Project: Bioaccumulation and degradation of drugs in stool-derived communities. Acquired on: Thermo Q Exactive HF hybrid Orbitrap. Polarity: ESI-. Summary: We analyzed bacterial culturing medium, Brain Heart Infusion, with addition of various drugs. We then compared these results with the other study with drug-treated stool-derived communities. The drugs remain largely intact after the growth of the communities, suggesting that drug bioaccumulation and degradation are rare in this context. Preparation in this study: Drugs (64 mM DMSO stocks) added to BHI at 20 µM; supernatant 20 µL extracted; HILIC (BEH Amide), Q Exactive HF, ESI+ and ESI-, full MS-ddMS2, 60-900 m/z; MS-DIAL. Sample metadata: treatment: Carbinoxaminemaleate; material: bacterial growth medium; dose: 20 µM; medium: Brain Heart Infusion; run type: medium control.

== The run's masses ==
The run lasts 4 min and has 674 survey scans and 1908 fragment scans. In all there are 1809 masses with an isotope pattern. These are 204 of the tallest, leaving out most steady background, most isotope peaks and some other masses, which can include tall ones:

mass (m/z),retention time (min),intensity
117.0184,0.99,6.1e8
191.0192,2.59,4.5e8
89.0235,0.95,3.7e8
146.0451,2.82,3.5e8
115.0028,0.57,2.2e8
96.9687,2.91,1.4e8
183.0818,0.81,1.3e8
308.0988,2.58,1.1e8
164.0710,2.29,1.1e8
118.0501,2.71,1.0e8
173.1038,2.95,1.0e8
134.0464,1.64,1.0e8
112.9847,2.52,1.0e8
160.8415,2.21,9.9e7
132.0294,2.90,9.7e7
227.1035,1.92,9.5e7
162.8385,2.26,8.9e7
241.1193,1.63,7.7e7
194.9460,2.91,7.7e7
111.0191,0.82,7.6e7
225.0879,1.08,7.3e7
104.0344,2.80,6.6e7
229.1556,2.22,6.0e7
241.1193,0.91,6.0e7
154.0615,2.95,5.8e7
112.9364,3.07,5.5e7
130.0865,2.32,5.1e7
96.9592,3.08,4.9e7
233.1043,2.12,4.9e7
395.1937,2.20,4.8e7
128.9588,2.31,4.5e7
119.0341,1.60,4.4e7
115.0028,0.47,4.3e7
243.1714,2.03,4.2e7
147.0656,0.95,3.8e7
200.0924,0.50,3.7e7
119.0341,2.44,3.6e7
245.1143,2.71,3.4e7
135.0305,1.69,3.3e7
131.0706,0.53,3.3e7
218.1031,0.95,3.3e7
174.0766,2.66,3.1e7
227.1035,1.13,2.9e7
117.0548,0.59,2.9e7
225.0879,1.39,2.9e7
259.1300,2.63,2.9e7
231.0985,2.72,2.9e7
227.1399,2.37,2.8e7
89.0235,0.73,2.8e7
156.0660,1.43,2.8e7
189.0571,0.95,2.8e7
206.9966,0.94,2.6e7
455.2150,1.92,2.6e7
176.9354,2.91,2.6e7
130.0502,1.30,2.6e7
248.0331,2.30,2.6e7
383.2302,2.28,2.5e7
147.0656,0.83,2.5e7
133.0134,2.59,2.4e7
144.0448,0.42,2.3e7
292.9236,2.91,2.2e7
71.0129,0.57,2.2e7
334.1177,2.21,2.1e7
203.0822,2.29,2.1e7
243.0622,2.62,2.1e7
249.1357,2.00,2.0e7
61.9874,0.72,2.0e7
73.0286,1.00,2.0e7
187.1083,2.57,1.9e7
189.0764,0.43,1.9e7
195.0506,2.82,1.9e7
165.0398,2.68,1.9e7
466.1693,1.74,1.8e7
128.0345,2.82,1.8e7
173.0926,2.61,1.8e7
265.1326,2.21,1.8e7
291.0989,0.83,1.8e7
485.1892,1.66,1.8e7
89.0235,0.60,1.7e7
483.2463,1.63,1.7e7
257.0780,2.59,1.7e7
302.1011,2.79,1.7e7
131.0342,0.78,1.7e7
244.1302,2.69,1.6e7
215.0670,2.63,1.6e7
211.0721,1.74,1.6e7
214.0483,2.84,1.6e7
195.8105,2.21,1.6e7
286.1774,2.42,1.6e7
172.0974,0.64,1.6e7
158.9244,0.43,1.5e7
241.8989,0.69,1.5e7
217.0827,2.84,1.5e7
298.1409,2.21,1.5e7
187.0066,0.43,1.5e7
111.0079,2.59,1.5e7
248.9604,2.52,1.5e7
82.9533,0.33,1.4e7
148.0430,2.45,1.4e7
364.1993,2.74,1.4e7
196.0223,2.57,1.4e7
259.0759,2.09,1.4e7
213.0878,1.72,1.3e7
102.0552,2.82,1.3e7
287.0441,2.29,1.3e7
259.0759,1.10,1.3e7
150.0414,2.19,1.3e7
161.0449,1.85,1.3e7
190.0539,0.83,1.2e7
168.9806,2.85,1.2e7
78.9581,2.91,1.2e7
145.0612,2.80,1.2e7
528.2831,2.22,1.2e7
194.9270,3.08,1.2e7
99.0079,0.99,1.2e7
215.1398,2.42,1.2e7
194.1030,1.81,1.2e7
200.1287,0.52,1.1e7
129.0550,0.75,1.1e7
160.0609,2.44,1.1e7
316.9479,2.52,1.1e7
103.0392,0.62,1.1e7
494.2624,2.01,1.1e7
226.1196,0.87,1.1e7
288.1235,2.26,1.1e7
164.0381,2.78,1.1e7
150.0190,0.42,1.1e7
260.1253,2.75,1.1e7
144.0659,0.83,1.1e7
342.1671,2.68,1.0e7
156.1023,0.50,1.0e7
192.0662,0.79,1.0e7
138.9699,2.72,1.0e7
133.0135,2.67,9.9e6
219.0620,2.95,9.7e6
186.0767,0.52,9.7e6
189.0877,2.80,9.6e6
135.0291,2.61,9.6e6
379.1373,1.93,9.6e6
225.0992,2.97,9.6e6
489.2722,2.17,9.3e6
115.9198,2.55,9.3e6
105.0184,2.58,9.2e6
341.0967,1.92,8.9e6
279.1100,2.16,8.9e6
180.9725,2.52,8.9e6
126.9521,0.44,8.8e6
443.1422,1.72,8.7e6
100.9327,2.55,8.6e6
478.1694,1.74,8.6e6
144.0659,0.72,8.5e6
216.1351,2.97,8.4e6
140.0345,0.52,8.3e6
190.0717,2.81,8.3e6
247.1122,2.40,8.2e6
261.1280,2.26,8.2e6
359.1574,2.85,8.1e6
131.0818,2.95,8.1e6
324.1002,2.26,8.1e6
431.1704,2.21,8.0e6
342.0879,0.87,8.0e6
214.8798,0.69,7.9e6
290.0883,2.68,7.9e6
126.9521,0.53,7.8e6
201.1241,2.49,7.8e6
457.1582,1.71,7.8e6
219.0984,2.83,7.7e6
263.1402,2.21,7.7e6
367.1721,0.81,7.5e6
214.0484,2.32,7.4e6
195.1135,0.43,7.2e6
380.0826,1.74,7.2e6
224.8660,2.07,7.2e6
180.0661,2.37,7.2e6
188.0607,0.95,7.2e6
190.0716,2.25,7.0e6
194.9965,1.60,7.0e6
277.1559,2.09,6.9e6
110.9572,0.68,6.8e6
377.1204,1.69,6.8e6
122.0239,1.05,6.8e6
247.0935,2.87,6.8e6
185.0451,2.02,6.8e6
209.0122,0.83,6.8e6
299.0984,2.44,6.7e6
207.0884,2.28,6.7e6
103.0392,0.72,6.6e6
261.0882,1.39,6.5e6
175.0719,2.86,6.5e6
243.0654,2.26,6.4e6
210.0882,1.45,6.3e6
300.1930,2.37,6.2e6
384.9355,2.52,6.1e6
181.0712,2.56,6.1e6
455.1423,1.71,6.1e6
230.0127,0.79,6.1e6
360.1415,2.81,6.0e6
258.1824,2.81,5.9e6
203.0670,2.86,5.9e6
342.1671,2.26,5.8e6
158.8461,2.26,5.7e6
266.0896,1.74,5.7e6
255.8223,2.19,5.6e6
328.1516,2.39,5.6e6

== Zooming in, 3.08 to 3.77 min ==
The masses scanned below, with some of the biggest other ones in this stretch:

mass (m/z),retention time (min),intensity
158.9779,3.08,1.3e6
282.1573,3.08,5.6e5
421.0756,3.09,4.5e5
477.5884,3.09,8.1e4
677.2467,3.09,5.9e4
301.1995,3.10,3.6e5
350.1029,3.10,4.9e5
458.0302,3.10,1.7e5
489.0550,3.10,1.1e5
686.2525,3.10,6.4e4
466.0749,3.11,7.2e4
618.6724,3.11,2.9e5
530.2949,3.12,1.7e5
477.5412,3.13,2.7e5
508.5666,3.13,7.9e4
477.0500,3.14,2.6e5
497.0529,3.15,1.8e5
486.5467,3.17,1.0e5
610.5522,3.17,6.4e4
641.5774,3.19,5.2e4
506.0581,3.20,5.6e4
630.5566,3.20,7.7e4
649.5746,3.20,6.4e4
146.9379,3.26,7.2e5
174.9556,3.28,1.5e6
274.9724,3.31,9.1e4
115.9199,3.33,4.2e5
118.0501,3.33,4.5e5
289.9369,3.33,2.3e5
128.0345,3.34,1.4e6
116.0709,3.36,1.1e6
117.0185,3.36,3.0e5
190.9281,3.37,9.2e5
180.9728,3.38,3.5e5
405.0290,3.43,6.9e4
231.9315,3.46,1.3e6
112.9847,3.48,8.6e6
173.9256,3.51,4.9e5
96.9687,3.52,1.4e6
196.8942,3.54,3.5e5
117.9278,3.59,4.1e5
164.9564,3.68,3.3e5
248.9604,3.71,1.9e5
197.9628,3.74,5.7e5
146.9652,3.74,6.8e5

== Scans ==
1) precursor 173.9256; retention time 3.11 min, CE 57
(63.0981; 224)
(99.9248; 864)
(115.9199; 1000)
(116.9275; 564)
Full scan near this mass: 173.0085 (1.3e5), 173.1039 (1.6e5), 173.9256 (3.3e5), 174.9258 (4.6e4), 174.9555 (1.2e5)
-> Likely metal adduct ion. Confidence 0.86.

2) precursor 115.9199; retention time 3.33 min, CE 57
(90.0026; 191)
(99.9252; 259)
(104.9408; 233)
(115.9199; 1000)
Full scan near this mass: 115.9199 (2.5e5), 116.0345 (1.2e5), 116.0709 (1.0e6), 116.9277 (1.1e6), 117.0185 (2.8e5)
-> Likely inorganic or metal-containing ion. A better scan would help confirm this. Confidence 0.78. The spectrum may be mixed.

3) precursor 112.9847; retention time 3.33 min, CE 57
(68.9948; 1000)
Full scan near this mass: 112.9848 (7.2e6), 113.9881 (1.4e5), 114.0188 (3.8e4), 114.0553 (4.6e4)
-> Likely Trifluoroacetic acid, O=C(O)C(F)(F)F (C2HF3O2, [M-H]-). A better scan would help confirm this. Confidence 0.77.
Chance of each structure for C2HF3O2 [M-H]-:
- Trifluoroacetic acid, O=C(O)C(F)(F)F 0.77
- other 0.23
Annotated peaks:
- 68.9948: CF3- loss of CO2

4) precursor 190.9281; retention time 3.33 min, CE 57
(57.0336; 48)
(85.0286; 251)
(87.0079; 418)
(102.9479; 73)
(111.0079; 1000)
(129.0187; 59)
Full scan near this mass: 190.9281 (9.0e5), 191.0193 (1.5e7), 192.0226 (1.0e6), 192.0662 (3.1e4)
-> Likely inorganic or metal-containing ion. A better scan would help confirm this. Confidence 0.78. The spectrum may be mixed.

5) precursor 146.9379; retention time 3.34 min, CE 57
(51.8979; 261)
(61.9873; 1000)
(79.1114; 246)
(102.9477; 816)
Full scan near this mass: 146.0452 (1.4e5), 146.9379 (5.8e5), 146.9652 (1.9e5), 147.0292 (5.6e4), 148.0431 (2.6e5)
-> Likely inorganic or metal-containing ion. Confidence 0.65.

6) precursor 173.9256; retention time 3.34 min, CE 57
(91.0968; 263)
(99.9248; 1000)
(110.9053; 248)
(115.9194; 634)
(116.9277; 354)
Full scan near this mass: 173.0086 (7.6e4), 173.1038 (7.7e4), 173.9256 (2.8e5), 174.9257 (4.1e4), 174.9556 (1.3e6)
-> Likely inorganic or metal-containing ion. Confidence 0.65.

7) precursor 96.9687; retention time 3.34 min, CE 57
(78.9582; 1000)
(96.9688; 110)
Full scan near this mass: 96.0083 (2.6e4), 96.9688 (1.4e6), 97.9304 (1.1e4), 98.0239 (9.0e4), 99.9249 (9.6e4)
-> Tentative composition CH2ClO3-. A better scan would help confirm this. Confidence 0.79.
Annotated peaks:
- 78.9582: CClO2- loss of H2O
- 96.9688: CH2ClO3- precursor

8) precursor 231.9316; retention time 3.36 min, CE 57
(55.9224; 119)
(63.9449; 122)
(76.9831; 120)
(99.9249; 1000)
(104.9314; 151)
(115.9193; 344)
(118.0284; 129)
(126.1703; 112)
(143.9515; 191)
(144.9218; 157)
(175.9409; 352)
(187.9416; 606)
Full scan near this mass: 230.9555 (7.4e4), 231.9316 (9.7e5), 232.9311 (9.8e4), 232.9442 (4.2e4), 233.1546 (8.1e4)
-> Likely inorganic or metal-containing ion. Confidence 0.80.

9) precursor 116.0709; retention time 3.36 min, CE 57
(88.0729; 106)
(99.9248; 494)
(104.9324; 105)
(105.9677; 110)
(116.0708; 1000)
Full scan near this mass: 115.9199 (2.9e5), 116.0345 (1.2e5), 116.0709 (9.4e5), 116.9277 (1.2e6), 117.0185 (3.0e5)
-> Composition C5H10NO2-; not identified further. A better scan would help confirm this.

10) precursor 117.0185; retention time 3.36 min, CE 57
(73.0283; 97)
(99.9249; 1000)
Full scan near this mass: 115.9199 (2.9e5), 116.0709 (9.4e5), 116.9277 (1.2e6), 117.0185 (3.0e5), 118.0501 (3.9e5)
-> Tentative composition C4H5O4-. The spectrum may be mixed.

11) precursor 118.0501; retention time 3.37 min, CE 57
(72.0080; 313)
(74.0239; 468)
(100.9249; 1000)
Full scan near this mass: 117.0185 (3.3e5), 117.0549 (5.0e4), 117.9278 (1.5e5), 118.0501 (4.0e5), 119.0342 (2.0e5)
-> Composition C4H8NO3-; not identified further.

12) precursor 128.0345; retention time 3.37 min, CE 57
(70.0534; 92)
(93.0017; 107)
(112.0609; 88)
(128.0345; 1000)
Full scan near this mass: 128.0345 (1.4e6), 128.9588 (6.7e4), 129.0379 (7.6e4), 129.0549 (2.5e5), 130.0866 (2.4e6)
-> Tentative composition C5H6NO3-.

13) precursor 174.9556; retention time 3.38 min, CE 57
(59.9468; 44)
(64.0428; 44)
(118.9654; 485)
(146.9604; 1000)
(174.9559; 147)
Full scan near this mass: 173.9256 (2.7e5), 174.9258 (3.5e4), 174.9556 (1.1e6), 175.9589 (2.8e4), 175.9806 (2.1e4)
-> Likely inorganic or metal-containing ion. A better scan would help confirm this. Confidence 0.77.

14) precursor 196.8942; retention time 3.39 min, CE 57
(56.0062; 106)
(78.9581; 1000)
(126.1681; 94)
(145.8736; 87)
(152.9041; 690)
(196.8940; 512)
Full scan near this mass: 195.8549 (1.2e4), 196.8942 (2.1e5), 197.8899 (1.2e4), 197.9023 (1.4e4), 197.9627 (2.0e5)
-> Likely inorganic or metal-containing ion. Confidence 0.65.

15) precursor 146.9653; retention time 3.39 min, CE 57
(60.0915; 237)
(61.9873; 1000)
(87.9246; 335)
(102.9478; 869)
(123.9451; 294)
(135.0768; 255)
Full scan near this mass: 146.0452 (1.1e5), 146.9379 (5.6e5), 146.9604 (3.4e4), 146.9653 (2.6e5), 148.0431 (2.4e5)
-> Likely inorganic or metal-containing ion. Confidence 0.80. The spectrum may be mixed.

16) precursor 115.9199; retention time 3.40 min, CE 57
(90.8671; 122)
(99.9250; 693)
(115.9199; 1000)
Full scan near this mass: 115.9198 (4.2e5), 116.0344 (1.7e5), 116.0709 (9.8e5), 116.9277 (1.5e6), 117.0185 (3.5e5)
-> Likely inorganic or metal-containing ion. A better scan would help confirm this. Confidence 0.78. The spectrum may be mixed.

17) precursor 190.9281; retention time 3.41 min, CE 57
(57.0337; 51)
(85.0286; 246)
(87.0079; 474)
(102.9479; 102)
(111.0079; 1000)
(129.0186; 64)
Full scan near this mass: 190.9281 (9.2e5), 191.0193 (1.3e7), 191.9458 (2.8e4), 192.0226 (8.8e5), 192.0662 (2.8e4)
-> Likely inorganic or metal-containing ion. A better scan would help confirm this. Confidence 0.78. The spectrum may be mixed.

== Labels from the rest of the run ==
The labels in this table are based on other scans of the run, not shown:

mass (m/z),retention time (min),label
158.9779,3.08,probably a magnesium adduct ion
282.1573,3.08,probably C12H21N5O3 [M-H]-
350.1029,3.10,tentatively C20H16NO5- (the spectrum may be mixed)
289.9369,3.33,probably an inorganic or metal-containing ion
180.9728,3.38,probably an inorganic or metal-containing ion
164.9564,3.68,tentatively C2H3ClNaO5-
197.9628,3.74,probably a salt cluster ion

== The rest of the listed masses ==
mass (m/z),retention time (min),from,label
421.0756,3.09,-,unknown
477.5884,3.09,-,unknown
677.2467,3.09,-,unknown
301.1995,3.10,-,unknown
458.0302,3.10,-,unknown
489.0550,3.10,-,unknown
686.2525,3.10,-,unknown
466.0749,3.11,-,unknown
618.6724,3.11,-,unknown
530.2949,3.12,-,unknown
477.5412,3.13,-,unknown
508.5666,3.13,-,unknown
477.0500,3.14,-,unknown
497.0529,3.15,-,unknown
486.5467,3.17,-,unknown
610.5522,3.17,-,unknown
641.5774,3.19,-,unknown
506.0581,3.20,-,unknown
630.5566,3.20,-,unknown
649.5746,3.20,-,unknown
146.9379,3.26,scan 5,probably an inorganic or metal-containing ion
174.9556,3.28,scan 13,probably an inorganic or metal-containing ion
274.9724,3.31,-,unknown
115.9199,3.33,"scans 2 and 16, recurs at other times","probably an inorganic or metal-containing ion (perhaps background, or a peak's tail)"
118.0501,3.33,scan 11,probably C4H8NO3-
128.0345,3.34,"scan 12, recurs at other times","tentatively C5H6NO3- (perhaps background, or a peak's tail)"
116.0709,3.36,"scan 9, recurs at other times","probably C5H10NO2- (perhaps background, or a peak's tail)"
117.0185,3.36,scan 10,tentatively C4H5O4- (the spectrum may be mixed)
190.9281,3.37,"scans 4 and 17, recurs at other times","probably an inorganic or metal-containing ion (perhaps background, or a peak's tail)"
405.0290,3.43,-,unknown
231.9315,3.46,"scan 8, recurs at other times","probably an inorganic or metal-containing ion (perhaps background, or a peak's tail)"
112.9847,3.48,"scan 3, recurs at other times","likely Trifluoroacetic acid, C2HF3O2 [M-H]-, usually a lab contaminant (perhaps background, or a peak's tail)"
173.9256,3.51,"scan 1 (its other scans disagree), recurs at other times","probably a metal adduct ion (perhaps background, or a peak's tail)"
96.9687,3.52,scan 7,tentatively CH2ClO3-
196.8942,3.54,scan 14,probably an inorganic or metal-containing ion
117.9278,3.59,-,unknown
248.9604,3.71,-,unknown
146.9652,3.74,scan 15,probably an inorganic or metal-containing ion